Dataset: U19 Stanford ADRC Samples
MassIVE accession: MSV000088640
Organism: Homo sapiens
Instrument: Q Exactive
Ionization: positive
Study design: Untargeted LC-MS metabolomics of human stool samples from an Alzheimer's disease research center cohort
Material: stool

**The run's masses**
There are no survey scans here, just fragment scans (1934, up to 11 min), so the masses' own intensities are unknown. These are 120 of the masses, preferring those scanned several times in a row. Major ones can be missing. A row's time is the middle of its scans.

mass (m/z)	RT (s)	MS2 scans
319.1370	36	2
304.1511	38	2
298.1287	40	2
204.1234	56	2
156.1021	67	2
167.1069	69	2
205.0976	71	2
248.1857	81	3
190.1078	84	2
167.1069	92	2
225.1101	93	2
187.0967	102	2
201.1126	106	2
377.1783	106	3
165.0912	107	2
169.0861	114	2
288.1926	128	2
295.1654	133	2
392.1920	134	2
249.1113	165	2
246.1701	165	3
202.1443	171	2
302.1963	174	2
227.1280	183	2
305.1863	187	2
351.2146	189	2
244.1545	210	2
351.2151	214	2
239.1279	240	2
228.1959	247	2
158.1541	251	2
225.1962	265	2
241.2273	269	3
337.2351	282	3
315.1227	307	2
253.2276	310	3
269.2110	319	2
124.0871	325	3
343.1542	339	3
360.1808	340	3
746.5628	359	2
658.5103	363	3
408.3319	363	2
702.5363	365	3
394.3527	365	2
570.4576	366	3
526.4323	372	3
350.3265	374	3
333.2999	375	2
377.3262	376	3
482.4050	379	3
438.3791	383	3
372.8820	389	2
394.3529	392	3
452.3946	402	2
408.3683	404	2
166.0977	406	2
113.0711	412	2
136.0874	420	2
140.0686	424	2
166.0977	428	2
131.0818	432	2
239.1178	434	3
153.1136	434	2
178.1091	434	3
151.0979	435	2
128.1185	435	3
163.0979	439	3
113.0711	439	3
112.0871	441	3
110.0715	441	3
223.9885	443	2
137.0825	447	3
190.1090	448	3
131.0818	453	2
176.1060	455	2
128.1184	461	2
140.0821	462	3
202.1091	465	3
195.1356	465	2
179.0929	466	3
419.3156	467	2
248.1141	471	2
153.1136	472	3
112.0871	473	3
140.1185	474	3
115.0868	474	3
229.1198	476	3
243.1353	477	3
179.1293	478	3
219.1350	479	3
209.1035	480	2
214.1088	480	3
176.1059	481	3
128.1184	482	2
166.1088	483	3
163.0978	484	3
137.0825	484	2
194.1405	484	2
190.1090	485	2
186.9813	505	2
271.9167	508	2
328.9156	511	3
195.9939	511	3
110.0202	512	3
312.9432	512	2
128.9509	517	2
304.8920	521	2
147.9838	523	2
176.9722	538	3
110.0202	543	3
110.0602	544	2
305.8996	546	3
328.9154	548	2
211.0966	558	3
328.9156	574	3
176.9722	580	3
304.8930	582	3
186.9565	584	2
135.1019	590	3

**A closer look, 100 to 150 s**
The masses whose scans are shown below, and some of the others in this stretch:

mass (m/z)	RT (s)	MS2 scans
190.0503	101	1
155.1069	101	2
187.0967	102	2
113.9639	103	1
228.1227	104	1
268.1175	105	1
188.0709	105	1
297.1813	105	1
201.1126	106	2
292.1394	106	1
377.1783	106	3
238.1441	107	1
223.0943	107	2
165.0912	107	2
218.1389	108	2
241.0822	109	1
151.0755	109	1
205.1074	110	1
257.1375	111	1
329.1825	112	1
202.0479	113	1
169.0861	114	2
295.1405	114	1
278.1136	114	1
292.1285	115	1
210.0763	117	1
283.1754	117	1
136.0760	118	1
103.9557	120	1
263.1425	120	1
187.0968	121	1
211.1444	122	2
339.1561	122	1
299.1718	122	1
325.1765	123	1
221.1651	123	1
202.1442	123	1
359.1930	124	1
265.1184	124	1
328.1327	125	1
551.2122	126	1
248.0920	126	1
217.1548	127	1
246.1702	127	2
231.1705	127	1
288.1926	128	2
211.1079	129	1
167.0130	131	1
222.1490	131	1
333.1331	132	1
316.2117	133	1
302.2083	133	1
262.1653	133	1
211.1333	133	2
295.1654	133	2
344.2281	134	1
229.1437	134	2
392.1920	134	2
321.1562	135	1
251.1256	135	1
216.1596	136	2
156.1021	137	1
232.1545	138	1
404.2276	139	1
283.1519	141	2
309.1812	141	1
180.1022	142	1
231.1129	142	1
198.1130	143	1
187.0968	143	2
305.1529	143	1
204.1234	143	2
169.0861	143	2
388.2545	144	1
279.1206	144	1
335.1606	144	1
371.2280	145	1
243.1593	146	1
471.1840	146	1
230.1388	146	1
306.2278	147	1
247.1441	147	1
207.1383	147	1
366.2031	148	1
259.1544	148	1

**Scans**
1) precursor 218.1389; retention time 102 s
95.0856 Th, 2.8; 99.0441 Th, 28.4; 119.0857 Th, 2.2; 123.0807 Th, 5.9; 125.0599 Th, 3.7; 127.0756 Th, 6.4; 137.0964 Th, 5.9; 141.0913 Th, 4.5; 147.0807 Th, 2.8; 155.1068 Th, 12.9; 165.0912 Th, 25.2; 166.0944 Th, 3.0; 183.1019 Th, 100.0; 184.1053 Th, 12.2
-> Ion C10H20NO4+, likely [M+NH4]+ of C10H16O4; structure open. (p = 0.99).
Chance of each structure for C10H16O4 [M+NH4]+:
- 6,9-dioxo-decanoic acid, CC(=O)CCC(=O)CCCCC(=O)O: 0.18
- other: 0.82
Peak formulas, by exact mass:
- 183.1019 C10H15O3+ loss of H2O + NH3
- 165.0912 C10H13O2+ loss of 2 H2O + NH3
- 155.1068 C9H15O2+ loss of CH5NO2
- 141.0913 C8H13O2+ loss of C2H7NO2
- 137.0964 C9H13O+
- 127.0756 C7H11O2+ loss of C3H9NO2
- 123.0807 C8H11O+
- 99.0441 C5H7O2+

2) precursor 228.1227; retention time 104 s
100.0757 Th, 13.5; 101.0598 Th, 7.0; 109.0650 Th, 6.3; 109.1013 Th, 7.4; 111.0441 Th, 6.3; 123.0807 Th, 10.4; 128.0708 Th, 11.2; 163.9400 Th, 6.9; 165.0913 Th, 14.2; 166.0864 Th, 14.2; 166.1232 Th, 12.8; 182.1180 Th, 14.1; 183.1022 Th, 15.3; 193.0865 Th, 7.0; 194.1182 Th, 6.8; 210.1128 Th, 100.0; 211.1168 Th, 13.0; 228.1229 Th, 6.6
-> Ion C11H18NO4+, likely [M+H]+ of C11H17NO4; structure open. (p = 0.72).
Peak formulas, by exact mass:
- 228.1229 C11H18NO4+ (precursor)
- 210.1128 C11H16NO3+ loss of H2O
- 193.0865 C11H13O3+ loss of H2O + NH3
- 183.1022 C10H15O3+ loss of CH3NO
- 182.1180 C10H16NO2+ loss of CH2O2
- 166.1232 C10H16NO+ loss of CH2O3
- 166.0864 C9H12NO2+ loss of C2H6O2
- 165.0913 C10H13O2+ loss of CH5NO2
- 128.0708 C6H10NO2+
- 123.0807 C8H11O+
- 111.0441 C6H7O2+
- 109.1013 C8H13+
- 109.0650 C7H9O+
- 101.0598 C5H9O2+
- 100.0757 C5H10NO+

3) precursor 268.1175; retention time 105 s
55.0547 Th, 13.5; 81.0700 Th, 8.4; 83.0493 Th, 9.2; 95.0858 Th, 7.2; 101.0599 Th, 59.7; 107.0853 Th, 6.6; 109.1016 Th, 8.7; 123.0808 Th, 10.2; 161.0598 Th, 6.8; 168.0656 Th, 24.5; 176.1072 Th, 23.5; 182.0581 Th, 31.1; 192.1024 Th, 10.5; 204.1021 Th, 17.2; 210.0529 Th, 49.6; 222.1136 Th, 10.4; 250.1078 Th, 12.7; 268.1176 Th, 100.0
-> Best ion formula, uncertain: C13H18NO5+. (p = 0.84).
Peak formulas, by exact mass:
- 268.1176 C13H18NO5+ (precursor)
- 250.1078 C13H16NO4+ loss of H2O
- 222.1136 C12H16NO3+ loss of CH2O2
- 210.0529 C10H10O5+•
- 204.1021 C12H14NO2+ loss of CH2O2 + H2O
- 192.1024 C11H14NO2+ loss of C2H4O3
- 182.0581 C9H10O4+•
- 176.1072 C11H14NO+ loss of C2H4O4
- 168.0656 C8H10NO3+
- 161.0598 C10H9O2+
- 123.0808 C8H11O+
- 109.1016 C8H13+
- 107.0853 C8H11+
- 101.0599 C5H9O2+
- 95.0858 C7H11+
- 83.0493 C5H7O+
- 81.0700 C6H9+
- 55.0547 C4H7+

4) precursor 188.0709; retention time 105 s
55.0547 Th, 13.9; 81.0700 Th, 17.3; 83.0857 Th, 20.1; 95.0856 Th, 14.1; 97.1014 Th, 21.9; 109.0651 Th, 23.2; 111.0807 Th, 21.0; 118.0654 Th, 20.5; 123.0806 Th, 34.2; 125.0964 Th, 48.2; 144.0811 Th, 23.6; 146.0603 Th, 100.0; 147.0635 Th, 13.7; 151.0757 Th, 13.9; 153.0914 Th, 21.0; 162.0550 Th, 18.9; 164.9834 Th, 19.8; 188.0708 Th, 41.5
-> Best ion formula, uncertain: C11H10NO2+.

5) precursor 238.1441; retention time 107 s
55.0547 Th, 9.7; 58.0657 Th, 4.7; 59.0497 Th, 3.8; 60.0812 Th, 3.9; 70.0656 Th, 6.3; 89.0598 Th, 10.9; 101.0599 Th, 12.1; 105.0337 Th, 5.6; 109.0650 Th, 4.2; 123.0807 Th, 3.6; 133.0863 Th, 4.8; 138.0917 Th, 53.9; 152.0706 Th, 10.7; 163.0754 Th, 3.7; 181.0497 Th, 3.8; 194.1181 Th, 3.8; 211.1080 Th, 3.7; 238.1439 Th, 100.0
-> Ion formula C13H20NO3+; adduct and structure open. (p = 0.95).
Peak formulas, by exact mass:
- 238.1439 C13H20NO3+ (precursor)
- 194.1181 C11H16NO2+ loss of C2H4O
- 163.0754 C10H11O2+ loss of C3H9NO
- 152.0706 C8H10NO2+ loss of C5H10O
- 138.0917 C8H12NO+
- 123.0807 C8H11O+
- 109.0650 C7H9O+
- 105.0337 C7H5O+
- 101.0599 C5H9O2+
- 70.0656 C4H8N+
- 60.0812 C3H10N+
- 59.0497 C3H7O+
- 58.0657 C3H8N+
- 55.0547 C4H7+

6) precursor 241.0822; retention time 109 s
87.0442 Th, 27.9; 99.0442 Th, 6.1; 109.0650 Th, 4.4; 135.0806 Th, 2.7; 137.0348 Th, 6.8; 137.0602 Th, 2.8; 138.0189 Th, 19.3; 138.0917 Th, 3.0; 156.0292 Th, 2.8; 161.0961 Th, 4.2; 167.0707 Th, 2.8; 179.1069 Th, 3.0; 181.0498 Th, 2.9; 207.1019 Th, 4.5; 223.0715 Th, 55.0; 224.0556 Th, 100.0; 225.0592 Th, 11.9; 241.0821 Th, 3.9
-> Ion C10H13N2O5+, likely [M+H]+ of C10H12N2O5; structure open. (p = 0.85).
Peak formulas, by exact mass:
- 241.0821 C10H13N2O5+ (precursor)
- 224.0556 C10H10NO5+ loss of NH3
- 223.0715 C10H11N2O4+ loss of H2O
- 138.0189 C6H4NO3+
- 137.0348 C6H5N2O2+
- 109.0650 C7H9O+
- 99.0442 C5H7O2+
- 87.0442 C4H7O2+

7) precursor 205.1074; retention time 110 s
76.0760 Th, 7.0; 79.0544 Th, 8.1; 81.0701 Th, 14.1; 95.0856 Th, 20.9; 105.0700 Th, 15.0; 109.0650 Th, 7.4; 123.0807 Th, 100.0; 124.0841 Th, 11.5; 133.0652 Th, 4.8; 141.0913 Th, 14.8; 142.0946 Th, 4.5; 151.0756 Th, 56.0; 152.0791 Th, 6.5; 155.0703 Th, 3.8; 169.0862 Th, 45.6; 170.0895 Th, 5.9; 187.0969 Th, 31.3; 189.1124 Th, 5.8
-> Ion C9H17O5+, likely [M+H]+ of C9H16O5; structure open. (p = 0.96).
Peak formulas, by exact mass:
- 187.0969 C9H15O4+ loss of H2O
- 169.0862 C9H13O3+ loss of 2 H2O
- 151.0756 C9H11O2+ loss of 3 H2O
- 141.0913 C8H13O2+ loss of CH2O2 + H2O
- 133.0652 C9H9O+
- 123.0807 C8H11O+
- 109.0650 C7H9O+
- 105.0700 C8H9+
- 95.0856 C7H11+
- 81.0701 C6H9+
- 79.0544 C6H7+

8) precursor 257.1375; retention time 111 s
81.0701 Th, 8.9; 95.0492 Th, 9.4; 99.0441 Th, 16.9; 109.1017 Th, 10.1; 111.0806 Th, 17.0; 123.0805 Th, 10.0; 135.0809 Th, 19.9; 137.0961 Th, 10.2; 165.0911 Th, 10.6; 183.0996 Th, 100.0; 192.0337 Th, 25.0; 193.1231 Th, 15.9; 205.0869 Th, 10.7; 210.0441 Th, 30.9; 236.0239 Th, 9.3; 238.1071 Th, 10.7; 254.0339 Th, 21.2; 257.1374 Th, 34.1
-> Neutral losses: C6H10O4 to 111.0806. Fragments with one fitting formula: 137.0961 C9H13O+, 135.0809 C9H11O+, 123.0805 C8H11O+, 111.0806 C7H11O+, 109.1017 C8H13+, 99.0441 C5H7O2+, 95.0492 C6H7O+, 81.0701 C6H9+. No confident formula. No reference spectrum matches.

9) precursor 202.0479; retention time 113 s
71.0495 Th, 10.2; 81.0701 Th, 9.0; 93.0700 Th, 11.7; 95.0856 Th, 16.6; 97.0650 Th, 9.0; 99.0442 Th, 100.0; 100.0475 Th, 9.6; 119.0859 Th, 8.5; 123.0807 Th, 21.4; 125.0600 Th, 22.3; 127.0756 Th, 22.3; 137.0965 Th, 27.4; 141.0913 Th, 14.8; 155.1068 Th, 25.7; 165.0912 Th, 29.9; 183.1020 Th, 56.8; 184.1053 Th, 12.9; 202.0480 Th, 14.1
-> Best ion formula, uncertain: C9H9NNaO3+. This ion alone may not settle the call. Some main peaks are unassigned, so the spectrum may be mixed.

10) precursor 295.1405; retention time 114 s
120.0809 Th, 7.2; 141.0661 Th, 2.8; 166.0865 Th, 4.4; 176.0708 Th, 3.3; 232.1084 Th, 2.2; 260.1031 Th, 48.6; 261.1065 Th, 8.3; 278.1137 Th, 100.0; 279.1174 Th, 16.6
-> Ion C13H19N4O4+, likely [M+NH4]+ of C13H15N3O4; structure open. (p = 0.82).
Peak formulas, by exact mass:
- 278.1137 C13H16N3O4+ loss of NH3
- 260.1031 C13H14N3O3+ loss of H2O + NH3
- 166.0865 C9H12NO2+
- 120.0809 C8H10N+

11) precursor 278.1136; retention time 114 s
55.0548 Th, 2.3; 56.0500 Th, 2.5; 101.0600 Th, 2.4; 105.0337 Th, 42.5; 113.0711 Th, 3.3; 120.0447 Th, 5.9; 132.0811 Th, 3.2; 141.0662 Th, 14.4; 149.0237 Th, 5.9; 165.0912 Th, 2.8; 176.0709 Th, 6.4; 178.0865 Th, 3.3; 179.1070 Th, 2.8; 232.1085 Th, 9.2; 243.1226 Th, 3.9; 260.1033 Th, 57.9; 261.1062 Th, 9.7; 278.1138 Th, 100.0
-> Appears at about the same time as scan 10, and together they fit one molecule, C13H15N3O4, as [M+NH4]+ there and [M+H]+ here. That would make the ion C13H16N3O4+.
Peak formulas, by exact mass:
- 278.1138 C13H16N3O4+ (precursor)
- 260.1033 C13H14N3O3+ loss of H2O
- 232.1085 C12H14N3O2+ loss of CH2O2
- 179.1070 C11H15O2+ loss of C2HN3O2
- 178.0865 C10H12NO2+
- 176.0709 C10H10NO2+
- 165.0912 C10H13O2+
- 149.0237 C8H5O3+
- 141.0662 C6H9N2O2+
- 132.0811 C9H10N+
- 120.0447 C7H6NO+
- 113.0711 C5H9N2O+
- 105.0337 C7H5O+
- 101.0600 C5H9O2+
- 56.0500 C3H6N+

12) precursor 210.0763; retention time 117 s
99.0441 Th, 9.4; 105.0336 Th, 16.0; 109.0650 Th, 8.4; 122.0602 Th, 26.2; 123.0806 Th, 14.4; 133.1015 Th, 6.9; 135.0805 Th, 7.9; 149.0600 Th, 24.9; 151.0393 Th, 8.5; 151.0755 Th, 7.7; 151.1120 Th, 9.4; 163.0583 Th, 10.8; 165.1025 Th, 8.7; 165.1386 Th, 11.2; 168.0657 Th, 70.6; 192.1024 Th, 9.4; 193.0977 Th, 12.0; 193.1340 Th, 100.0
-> Ion C10H12NO4+, likely [M+H]+ of C10H11NO4; structure open. (p = 0.93).
Peak formulas, by exact mass:
- 168.0657 C8H10NO3+ loss of C2H2O
- 151.0755 C9H11O2+ loss of CHNO2
- 151.0393 C8H7O3+ loss of C2H5NO
- 149.0600 C9H9O2+ loss of CH3NO2
- 135.0805 C9H11O+ loss of CHNO3
- 123.0806 C8H11O+ loss of C2HNO3
- 122.0602 C7H8NO+ loss of C3H4O3
- 109.0650 C7H9O+
- 105.0336 C7H5O+
- 99.0441 C5H7O2+

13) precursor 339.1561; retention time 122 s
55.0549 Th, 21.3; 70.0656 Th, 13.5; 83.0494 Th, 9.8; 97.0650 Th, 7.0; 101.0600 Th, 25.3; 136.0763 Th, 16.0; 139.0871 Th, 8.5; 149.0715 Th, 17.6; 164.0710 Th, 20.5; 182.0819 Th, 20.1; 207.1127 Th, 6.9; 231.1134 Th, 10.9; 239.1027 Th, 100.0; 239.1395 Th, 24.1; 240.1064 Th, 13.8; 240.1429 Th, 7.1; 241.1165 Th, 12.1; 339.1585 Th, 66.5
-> Neutral losses: C8H13NO5 to 136.0763. Fragments with one fitting formula: 139.0871 C7H11N2O+, 136.0763 C8H10NO+, 101.0600 C5H9O2+, 97.0650 C6H9O+, 83.0494 C5H7O+, 70.0656 C4H8N+, 55.0549 C4H7+. Commonly read as 136.0763 (tyrosine immonium), though other structures fit. No confident formula. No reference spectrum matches.

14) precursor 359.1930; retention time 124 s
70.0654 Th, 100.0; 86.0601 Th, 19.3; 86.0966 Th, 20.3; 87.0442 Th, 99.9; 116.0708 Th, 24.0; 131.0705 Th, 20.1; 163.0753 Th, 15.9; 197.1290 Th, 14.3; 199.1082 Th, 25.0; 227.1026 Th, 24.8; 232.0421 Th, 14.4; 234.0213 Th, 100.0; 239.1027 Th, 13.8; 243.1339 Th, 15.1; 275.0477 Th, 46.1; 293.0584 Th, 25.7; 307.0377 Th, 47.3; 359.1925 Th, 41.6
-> Fragments with one fitting formula: 131.0705 C6H11O3+, 116.0708 C5H10NO2+, 87.0442 C4H7O2+, 86.0966 C5H12N+, 86.0601 C4H8NO+, 70.0654 C4H8N+. Commonly read as 86.0966 (leucine or isoleucine immonium), 70.0654 (proline immonium), though other structures fit. No confident formula. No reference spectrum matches.

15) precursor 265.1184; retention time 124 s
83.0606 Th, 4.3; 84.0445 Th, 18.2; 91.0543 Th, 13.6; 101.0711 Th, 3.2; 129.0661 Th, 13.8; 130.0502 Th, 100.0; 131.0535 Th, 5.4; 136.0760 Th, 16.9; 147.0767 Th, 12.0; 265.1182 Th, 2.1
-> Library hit: Phenylacetylglutamine; C13H16N2O4; [M+H]+; NC(=O)CCC(NC(=O)Cc1ccccc1)C(=O)O. (Carboxylic acids and derivatives).
Peak formulas, by exact mass:
- 265.1182 C13H17N2O4+ (precursor)
- 147.0767 C5H11N2O3+ (piece *NC(CCC(N)=O)C(=O)O)
- 136.0760 C8H10NO+ (piece *NC(=O)Cc1ccccc1)
- 130.0502 C5H8NO3+ (piece *C(CCC(N)=O)C(=O)O)
- 129.0661 C5H9N2O2+
- 101.0711 C4H9N2O+
- 91.0543 C7H7+ benzyl/tropylium
- 84.0445 C4H6NO+
- 83.0606 C4H7N2+

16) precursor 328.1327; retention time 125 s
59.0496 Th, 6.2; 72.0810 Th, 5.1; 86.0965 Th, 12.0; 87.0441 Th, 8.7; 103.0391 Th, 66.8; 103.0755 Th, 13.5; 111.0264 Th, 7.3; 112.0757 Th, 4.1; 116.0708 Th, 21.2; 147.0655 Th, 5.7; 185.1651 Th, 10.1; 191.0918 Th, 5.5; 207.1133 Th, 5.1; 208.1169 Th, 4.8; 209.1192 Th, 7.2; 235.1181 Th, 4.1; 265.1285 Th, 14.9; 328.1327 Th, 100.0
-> Ranked ion formulas (unconfirmed): C14H22N3O4S+ 0.87. The first would be C14H21N3O4S as [M+H]+. Under C14H22N3O4S+: fragments: 207.1133 C11H15N2O2+, 147.0655 C6H11O4+, 116.0708 C5H10NO2+, 112.0757 C6H10NO+, 111.0264 C6H7S+, 103.0755 C5H11O2+, 103.0391 C4H7O3+, 87.0441 C4H7O2+, 86.0965 C5H12N+, 72.0810 C4H10N+, 59.0496 C3H7O+. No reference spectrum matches.

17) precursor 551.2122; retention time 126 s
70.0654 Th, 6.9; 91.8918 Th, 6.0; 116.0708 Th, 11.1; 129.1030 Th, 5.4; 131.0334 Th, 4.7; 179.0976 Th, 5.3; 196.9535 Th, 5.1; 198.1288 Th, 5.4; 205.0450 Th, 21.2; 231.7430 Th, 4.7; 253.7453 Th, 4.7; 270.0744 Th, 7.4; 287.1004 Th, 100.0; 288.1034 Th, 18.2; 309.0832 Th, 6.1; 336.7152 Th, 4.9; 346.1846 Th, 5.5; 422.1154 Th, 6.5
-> Appears at about the same time as scan 15, and the two masses fit one molecule, C13H16N2O4, as [M+H]+ there and [2M+Na]+ here. The ion is then C26H32N4NaO8+.
Peak formulas, by exact mass:
- 309.0832 C12H13N4O6+
- 287.1004 C13H16N2NaO4+
- 270.0744 C13H13NNaO4+
- 205.0450 C6H9N2O6+
- 198.1288 C14H16N+
- 129.1030 C6H13N2O+
- 116.0708 C5H10NO2+
- 70.0654 C4H8N+

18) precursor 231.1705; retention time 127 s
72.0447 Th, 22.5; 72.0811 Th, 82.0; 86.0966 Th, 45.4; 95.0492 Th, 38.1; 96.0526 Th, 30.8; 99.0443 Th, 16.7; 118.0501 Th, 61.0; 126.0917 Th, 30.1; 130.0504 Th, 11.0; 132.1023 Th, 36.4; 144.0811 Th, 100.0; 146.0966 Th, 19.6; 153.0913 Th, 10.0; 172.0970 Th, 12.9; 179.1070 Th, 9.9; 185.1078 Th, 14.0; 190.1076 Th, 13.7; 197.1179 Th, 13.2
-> Best ion formula, uncertain: C11H23N2O3+. This ion alone may not settle the call. (p = 0.77).
Peak formulas, by exact mass:
- 172.0970 C8H14NO3+ loss of C3H9N
- 153.0913 C9H13O2+
- 146.0966 C10H12N+
- 132.1023 C6H14NO2+ loss of C5H9NO
- 130.0504 C5H8NO3+
- 126.0917 C7H12NO+
- 118.0501 C4H8NO3+
- 99.0443 C5H7O2+
- 95.0492 C6H7O+
- 86.0966 C5H12N+
- 72.0811 C4H10N+
- 72.0447 C3H6NO+

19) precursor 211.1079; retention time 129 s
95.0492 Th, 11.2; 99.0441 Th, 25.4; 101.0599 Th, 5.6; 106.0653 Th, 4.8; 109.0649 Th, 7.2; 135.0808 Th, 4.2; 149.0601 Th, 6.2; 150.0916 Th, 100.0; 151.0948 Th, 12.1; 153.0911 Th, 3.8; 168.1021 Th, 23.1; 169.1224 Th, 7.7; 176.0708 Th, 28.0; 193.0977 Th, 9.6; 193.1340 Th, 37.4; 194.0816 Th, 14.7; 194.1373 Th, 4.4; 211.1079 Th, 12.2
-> Ion C10H15N2O3+, likely [M+H]+ of C10H14N2O3; structure open. (p = 0.92).
Peak formulas, by exact mass:
- 211.1079 C10H15N2O3+ (precursor)
- 194.0816 C10H12NO3+ loss of NH3
- 193.0977 C10H13N2O2+ loss of H2O
- 176.0708 C10H10NO2+ loss of H2O + NH3
- 168.1021 C9H14NO2+ loss of HNCO
- 150.0916 C9H12NO+ loss of CH3NO2
- 149.0601 C9H9O2+ loss of CH6N2O
- 135.0808 C9H11O+ loss of CH4N2O2
- 109.0649 C7H9O+
- 106.0653 C7H8N+
- 101.0599 C5H9O2+
- 99.0441 C5H7O2+
- 95.0492 C6H7O+

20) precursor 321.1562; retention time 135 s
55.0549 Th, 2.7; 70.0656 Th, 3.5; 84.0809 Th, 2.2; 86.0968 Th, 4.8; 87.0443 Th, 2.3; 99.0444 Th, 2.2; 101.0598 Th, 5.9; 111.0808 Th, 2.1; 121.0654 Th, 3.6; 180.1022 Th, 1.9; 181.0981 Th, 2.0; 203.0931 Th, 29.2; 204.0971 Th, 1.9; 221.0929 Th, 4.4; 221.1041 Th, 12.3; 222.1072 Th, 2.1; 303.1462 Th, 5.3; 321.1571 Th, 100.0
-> Best ion formula, uncertain: C15H21N4O4+. (p = 0.51).
Peak formulas, by exact mass:
- 321.1571 C15H21N4O4+ (precursor)
- 303.1462 C15H19N4O3+ loss of H2O
- 221.1041 C10H13N4O2+
- 221.0929 C11H13N2O3+
- 203.0931 C10H11N4O+
- 181.0981 C9H13N2O2+
- 180.1022 C10H14NO2+
- 121.0654 C8H9O+
- 111.0808 C7H11O+
- 101.0598 C5H9O2+
- 99.0444 C5H7O2+
- 87.0443 C4H7O2+
- 86.0968 C5H12N+
- 84.0809 C5H10N+
- 70.0656 C4H8N+
- 55.0549 C4H7+

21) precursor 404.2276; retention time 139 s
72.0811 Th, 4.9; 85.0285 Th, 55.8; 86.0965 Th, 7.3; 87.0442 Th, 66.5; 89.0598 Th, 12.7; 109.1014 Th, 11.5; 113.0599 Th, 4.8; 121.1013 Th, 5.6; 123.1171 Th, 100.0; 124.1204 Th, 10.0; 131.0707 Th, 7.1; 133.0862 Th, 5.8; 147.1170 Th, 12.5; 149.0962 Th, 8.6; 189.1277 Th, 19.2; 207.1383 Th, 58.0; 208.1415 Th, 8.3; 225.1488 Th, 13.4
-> Ion C19H34NO8+, likely [M+NH4]+ of C19H30O8; structure open. (p = 0.95). Class: Prenol lipids.
Chance of each structure for C19H30O8 [M+NH4]+:
- CC(=O)C=C(O)C1=C(C)CC(OC2OC(CO)C(O)C(O)C2O)CC1(C)C: 0.23
- CC(=O)C=CC12OC1(C)CC(OC1OC(CO)C(O)C(O)C1O)CC2(C)C: 0.08
- Sonchuionoside C, CC(=O)C=CC1=C(C)C(O)C(OC2OC(CO)C(O)C(O)C2O)CC1(C)C: 0.06
- Citroside A, CC(=O)C=C=C1C(C)(C)CC(O)CC1(C)OC1OC(CO)C(O)C(O)C1O: 0.04
- other: 0.59
Peak formulas, by exact mass:
- 225.1488 C13H21O3+
- 207.1383 C13H19O2+
- 189.1277 C13H17O+
- 149.0962 C10H13O+
- 147.1170 C11H15+
- 133.0862 C6H13O3+
- 131.0707 C6H11O3+
- 123.1171 C9H15+
- 121.1013 C9H13+
- 113.0599 C6H9O2+
- 109.1014 C8H13+
- 89.0598 C4H9O2+
- 87.0442 C4H7O2+
- 85.0285 C4H5O2+

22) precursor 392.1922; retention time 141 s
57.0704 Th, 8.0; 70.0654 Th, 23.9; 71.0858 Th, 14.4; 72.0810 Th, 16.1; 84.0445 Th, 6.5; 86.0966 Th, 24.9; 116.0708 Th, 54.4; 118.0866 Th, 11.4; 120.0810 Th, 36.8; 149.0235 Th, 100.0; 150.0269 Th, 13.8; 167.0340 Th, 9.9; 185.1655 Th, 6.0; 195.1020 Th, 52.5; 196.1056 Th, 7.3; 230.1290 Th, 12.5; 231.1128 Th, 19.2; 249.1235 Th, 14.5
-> Ion formula C17H30NO9+; adduct and structure open. (p = 0.99).
Peak formulas, by exact mass:
- 195.1020 C11H15O3+
- 167.0340 C8H7O4+
- 149.0235 C8H5O3+
- 71.0858 C5H11+
- 57.0704 C4H9+

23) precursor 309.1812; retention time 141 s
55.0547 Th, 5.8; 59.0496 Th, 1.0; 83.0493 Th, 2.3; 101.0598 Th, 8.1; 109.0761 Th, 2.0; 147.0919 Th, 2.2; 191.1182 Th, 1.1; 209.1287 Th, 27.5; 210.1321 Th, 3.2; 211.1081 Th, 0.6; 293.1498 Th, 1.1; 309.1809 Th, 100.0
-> Best ion formula, uncertain: C16H25N2O4+. (p = 0.58).
Peak formulas, by exact mass:
- 309.1809 C16H25N2O4+ (precursor)
- 293.1498 C15H21N2O4+ loss of CH4
- 209.1287 C11H17N2O2+
- 147.0919 C9H11N2+
- 109.0761 C6H9N2+
- 101.0598 C5H9O2+
- 83.0493 C5H7O+
- 55.0547 C4H7+

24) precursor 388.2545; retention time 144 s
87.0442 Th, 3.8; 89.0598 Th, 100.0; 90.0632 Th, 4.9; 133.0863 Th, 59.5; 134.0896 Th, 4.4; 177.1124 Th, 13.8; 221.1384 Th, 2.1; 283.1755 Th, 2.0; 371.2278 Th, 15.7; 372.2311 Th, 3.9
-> Likely Octaethylene glycol, OCCOCCOCCOCCOCCOCCOCCOCCO (C16H34O9, [M+NH4]+). (p = 0.90). Class: Organooxygen compounds.
Chance of each structure for C16H34O9 [M+NH4]+:
- Octaethylene glycol, OCCOCCOCCOCCOCCOCCOCCOCCO: 0.90
- other: 0.10
Peak formulas, by exact mass:
- 371.2278 C16H35O9+ loss of NH3
- 177.1124 C8H17O4+ (piece *CCOCCOCCOCCO)
- 133.0863 C6H13O3+ (piece *CCOCCOCCO)
- 89.0598 C4H9O2+ (piece *CCOCCO)

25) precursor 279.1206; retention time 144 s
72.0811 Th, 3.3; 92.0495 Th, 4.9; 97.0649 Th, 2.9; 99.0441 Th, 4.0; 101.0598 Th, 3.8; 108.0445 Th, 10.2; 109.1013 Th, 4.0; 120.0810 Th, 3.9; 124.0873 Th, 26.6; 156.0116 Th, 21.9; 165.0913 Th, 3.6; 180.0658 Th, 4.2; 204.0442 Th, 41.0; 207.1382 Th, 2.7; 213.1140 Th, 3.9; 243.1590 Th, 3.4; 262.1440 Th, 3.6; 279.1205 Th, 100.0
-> Best ion formula, uncertain: C13H20NaO5+. This ion alone may not settle the call.

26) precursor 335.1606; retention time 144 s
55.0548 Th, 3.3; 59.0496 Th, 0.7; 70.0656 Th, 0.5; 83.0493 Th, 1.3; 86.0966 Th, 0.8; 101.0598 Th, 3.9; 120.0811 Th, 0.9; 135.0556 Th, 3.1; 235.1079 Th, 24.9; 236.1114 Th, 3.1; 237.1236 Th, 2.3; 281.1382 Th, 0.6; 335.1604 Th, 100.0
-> Best ion formula, uncertain: C17H23N2O5+. A better scan would help confirm this. (p = 0.84).
Peak formulas, by exact mass:
- 335.1604 C17H23N2O5+ (precursor)
- 237.1236 C12H17N2O3+ loss of C5H6O2
- 235.1079 C12H15N2O3+
- 135.0556 C7H7N2O+
- 101.0598 C5H9O2+
- 83.0493 C5H7O+
- 55.0548 C4H7+

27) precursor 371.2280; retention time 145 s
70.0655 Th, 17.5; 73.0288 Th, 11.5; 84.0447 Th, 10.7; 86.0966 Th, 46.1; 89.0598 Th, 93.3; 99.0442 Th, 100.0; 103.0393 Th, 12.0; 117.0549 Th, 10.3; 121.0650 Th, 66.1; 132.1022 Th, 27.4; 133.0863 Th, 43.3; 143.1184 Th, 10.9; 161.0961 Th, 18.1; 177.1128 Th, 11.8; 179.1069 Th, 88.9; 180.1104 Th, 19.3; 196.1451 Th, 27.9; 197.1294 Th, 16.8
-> Elutes with scan 24, and together they fit one molecule, C16H34O9, as [M+NH4]+ there and [M+H]+ here. From this scan alone: Fragments with one fitting formula: 143.1184 C7H15N2O+, 133.0863 C6H13O3+, 132.1022 C6H14NO2+, 121.0650 C8H9O+, 117.0549 C5H9O3+, 103.0393 C4H7O3+, 99.0442 C5H7O2+, 89.0598 C4H9O2+, 86.0966 C5H12N+, 84.0447 C4H6NO+, 73.0288 C3H5O2+, 70.0655 C4H8N+. Commonly read as 133.0863 (polyethylene glycol unit), 89.0598 (polyethylene glycol unit), 86.0966 (leucine or isoleucine immonium), though other structures fit. No confident formula. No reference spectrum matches.

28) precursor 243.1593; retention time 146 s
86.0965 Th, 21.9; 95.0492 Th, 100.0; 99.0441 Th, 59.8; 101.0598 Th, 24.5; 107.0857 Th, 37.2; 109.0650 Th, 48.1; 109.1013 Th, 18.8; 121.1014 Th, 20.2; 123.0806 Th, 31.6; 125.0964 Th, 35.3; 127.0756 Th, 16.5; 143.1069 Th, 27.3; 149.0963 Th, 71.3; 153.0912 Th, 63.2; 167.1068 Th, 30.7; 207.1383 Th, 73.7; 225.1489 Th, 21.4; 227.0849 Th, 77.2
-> Neutral losses: H2O to 225.1489, 2 H2O to 207.1383. Fragments with one fitting formula: 143.1069 C8H15O2+, 127.0756 C7H11O2+, 125.0964 C8H13O+, 123.0806 C8H11O+, 121.1014 C9H13+, 109.1013 C8H13+, 109.0650 C7H9O+, 107.0857 C8H11+, 101.0598 C5H9O2+, 99.0441 C5H7O2+, 95.0492 C6H7O+, 86.0965 C5H12N+. Commonly read as 86.0965 (leucine or isoleucine immonium), though other structures fit. No confident formula. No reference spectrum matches.

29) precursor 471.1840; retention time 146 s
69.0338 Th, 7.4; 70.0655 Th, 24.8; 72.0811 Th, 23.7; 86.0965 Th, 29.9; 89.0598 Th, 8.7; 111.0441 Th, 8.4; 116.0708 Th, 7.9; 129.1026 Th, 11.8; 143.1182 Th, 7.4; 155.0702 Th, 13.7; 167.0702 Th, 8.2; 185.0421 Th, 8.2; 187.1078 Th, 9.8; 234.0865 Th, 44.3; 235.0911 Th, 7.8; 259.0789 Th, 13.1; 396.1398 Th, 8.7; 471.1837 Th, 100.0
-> Fragments with one fitting formula: 155.0702 C8H11O3+, 143.1182 C7H15N2O+, 129.1026 C6H13N2O+, 116.0708 C5H10NO2+, 111.0441 C6H7O2+, 89.0598 C4H9O2+, 86.0965 C5H12N+, 72.0811 C4H10N+, 70.0655 C4H8N+, 69.0338 C4H5O+. Commonly read as 89.0598 (polyethylene glycol unit), 86.0965 (leucine or isoleucine immonium), 70.0655 (proline immonium), though other structures fit. Ranked ion formulas (unconfirmed): C18H27N6O9+ 0.15. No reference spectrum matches.

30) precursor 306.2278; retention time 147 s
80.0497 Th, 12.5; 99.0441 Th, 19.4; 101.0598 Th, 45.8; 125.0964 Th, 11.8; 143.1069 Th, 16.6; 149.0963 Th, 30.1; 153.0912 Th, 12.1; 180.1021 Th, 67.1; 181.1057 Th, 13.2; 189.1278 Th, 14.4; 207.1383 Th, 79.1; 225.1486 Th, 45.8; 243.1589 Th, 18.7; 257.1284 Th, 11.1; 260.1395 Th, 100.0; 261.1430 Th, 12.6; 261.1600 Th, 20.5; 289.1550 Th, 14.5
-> Ion C15H32NO5+, likely [M+NH4]+ of C15H28O5; structure open. A better scan would help confirm this. (p = 0.73).
Peak formulas, by exact mass:
- 243.1589 C13H23O4+
- 225.1486 C13H21O3+
- 207.1383 C13H19O2+
- 189.1278 C13H17O+
- 153.0912 C9H13O2+
- 149.0963 C10H13O+
- 143.1069 C8H15O2+
- 125.0964 C8H13O+
- 101.0598 C5H9O2+
- 99.0441 C5H7O2+

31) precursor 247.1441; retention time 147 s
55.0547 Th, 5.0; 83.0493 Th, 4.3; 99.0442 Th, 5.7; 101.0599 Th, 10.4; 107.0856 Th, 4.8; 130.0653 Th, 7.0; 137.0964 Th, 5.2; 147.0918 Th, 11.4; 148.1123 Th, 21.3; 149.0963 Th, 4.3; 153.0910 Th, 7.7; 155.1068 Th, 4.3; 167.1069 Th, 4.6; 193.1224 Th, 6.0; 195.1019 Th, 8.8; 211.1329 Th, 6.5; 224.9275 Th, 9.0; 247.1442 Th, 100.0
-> Best ion formula, uncertain: C14H19N2O2+. A better scan would help confirm this. (p = 0.89).
Peak formulas, by exact mass:
- 247.1442 C14H19N2O2+ (precursor)
- 193.1224 C12H17O2+ loss of C2H2N2
- 167.1069 C10H15O2+ loss of C4H4N2
- 155.1068 C9H15O2+ loss of C5H4N2
- 153.0910 C9H13O2+ loss of C5H6N2
- 149.0963 C10H13O+ loss of C4H6N2O
- 148.1123 C10H14N+ loss of C4H5NO2
- 147.0918 C9H11N2+
- 137.0964 C9H13O+
- 130.0653 C9H8N+
- 107.0856 C8H11+
- 101.0599 C5H9O2+
- 99.0442 C5H7O2+
- 83.0493 C5H7O+
- 55.0547 C4H7+

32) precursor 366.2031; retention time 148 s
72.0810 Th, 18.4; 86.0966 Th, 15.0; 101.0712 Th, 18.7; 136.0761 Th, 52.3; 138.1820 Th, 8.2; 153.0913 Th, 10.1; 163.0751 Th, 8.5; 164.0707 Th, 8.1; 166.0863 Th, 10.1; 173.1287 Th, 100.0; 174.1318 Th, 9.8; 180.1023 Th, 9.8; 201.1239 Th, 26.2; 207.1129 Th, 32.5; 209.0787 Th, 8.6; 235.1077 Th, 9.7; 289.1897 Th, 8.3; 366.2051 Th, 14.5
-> Ion C18H28N3O5+, likely [M+H]+ of C18H27N3O5; structure open. (p = 0.84).
Chance of each structure for C18H27N3O5 [M+H]+:
- Ser-Leu-Phe, CC(C)CC(NC(=O)C(N)CO)C(=O)NC(Cc1ccccc1)C(=O)O: 0.32
- Ser-Ile-Phe, CCC(C)C(NC(=O)C(N)CO)C(=O)NC(Cc1ccccc1)C(=O)O: 0.06
- Ala-Tyr-Leu, CC(C)CC(NC(=O)C(Cc1ccc(O)cc1)NC(=O)C(C)N)C(=O)O: 0.04
- other: 0.58
Peak formulas, by exact mass:
- 366.2051 C18H28N3O5+ (precursor)
- 235.1077 C12H15N2O3+
- 207.1129 C11H15N2O2+
- 201.1239 C9H17N2O3+
- 180.1023 C10H14NO2+
- 173.1287 C8H17N2O2+
- 166.0863 C9H12NO2+
- 164.0707 C9H10NO2+
- 163.0751 C10H11O2+
- 153.0913 C9H13O2+
- 136.0761 C8H10NO+
- 101.0712 C4H9N2O+
- 86.0966 C5H12N+
- 72.0810 C4H10N+

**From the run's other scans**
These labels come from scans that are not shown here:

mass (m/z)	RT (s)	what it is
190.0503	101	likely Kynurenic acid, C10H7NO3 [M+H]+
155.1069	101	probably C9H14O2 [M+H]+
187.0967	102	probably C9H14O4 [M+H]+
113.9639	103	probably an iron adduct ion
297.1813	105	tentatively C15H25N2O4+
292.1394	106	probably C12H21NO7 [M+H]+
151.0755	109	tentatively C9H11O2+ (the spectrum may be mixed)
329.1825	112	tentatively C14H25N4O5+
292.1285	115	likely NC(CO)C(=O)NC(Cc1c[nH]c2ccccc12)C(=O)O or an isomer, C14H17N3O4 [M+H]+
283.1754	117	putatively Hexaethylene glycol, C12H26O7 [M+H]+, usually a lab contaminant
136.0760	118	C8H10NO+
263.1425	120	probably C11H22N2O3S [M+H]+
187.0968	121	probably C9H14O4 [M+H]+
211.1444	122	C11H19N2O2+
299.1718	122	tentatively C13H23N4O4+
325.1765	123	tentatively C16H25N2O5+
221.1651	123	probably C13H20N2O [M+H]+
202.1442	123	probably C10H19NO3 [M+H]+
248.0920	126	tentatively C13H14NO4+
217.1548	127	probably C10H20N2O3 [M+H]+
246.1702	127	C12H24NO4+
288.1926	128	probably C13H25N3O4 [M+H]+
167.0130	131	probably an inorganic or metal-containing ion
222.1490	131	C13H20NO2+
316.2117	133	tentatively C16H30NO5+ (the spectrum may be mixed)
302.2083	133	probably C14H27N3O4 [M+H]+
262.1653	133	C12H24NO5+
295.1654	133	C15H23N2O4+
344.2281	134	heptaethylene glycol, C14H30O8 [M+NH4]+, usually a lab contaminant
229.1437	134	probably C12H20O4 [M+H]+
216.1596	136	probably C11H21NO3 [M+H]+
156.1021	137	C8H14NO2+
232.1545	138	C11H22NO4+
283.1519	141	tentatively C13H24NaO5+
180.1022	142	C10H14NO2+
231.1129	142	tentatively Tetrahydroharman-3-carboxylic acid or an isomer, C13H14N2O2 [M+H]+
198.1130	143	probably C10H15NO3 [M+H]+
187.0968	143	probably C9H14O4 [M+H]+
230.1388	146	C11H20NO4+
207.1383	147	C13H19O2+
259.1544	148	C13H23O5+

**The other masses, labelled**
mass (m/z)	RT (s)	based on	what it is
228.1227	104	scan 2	probably C11H17NO4 [M+H]+
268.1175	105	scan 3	tentatively C13H18NO5+
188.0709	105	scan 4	tentatively C11H10NO2+
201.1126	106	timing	probably [M+H]+ of the molecule that gives 218.1389 (C10H16O4)
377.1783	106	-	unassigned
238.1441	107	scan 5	C13H20NO3+
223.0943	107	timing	probably [M+Na]+ of the molecule that gives 218.1389 (C10H16O4)
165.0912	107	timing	probably [M+H-2H2O]+ of the molecule that gives 218.1389 (C10H16O4)
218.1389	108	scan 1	probably C10H16O4 [M+NH4]+
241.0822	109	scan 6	probably C10H12N2O5 [M+H]+
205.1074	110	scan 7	probably C9H16O5 [M+H]+
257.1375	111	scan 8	unassigned
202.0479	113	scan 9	tentatively C9H9NNaO3+ (the spectrum may be mixed)
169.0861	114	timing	probably [M+H-2H2O]+ of the molecule that gives 205.1074 (C9H16O5)
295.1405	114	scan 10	probably C13H15N3O4 [M+NH4]+
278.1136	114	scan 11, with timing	probably [M+H]+ of the molecule that gives 295.1405 (C13H15N3O4)
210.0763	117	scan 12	probably C10H11NO4 [M+H]+
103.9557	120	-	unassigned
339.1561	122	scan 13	unassigned
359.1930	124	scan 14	unassigned
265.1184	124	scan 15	putatively Phenylacetylglutamine, C13H16N2O4 [M+H]+
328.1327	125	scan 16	unassigned
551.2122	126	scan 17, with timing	probably [2M+Na]+ of the molecule that gives 265.1184 (putatively Phenylacetylglutamine)
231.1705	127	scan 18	tentatively C11H23N2O3+
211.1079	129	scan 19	probably C10H14N2O3 [M+H]+
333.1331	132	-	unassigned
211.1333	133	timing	probably [M+H-H2O]+ of the molecule that gives 229.1437 (C12H20O4)
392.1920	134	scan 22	C17H30NO9+
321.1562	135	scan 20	tentatively C15H21N4O4+
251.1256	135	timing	probably [M+Na]+ of the molecule that gives 229.1437 (C12H20O4)
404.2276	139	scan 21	probably C19H30O8 [M+NH4]+
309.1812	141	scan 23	tentatively C16H25N2O4+
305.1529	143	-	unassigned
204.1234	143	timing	probably [M+NH4]+ of the molecule that gives 187.0968 (C9H14O4)
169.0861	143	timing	probably [M+H-H2O]+ of the molecule that gives 187.0968 (C9H14O4)
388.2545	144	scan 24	likely Octaethylene glycol, C16H34O9 [M+NH4]+, usually a lab contaminant
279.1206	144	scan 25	tentatively C13H20NaO5+
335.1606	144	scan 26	tentatively C17H23N2O5+
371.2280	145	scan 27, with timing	probably [M+H]+ of the molecule that gives 388.2545 (likely Octaethylene glycol), usually a lab contaminant
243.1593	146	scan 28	unassigned
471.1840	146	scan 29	unassigned
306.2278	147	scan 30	probably C15H28O5 [M+NH4]+
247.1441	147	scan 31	tentatively C14H19N2O2+
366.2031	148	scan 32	probably C18H27N3O5 [M+H]+

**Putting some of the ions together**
- At 108 s, 4 masses probably come from one molecule, C10H16O4: 218.1389 [M+NH4]+, 201.1126 [M+H]+, 223.0943 [M+Na]+ and 165.0912 [M+H-2H2O]+.
- At 110 s, 2 masses probably come from one molecule, C9H16O5: 205.1074 [M+H]+ and 169.0861 [M+H-2H2O]+.
- At 114 s, 2 masses probably come from one molecule, C13H15N3O4: 295.1405 [M+NH4]+ and 278.1136 [M+H]+.
- At 124 s, 2 masses probably come from one molecule, putatively Phenylacetylglutamine (C13H16N2O4): 265.1184 [M+H]+ and 551.2122 [2M+Na]+.
- At 134 s, 3 masses probably come from one molecule, C12H20O4: 229.1437 [M+H]+, 251.1256 [M+Na]+ and 211.1333 [M+H-H2O]+.
- At 143 s, 3 masses probably come from one molecule, C9H14O4: 187.0968 [M+H]+, 204.1234 [M+NH4]+ and 169.0861 [M+H-H2O]+.
- At 144 s, 2 masses probably come from one molecule, likely Octaethylene glycol (C16H34O9), usually a lab contaminant: 388.2545 [M+NH4]+ and 371.2280 [M+H]+.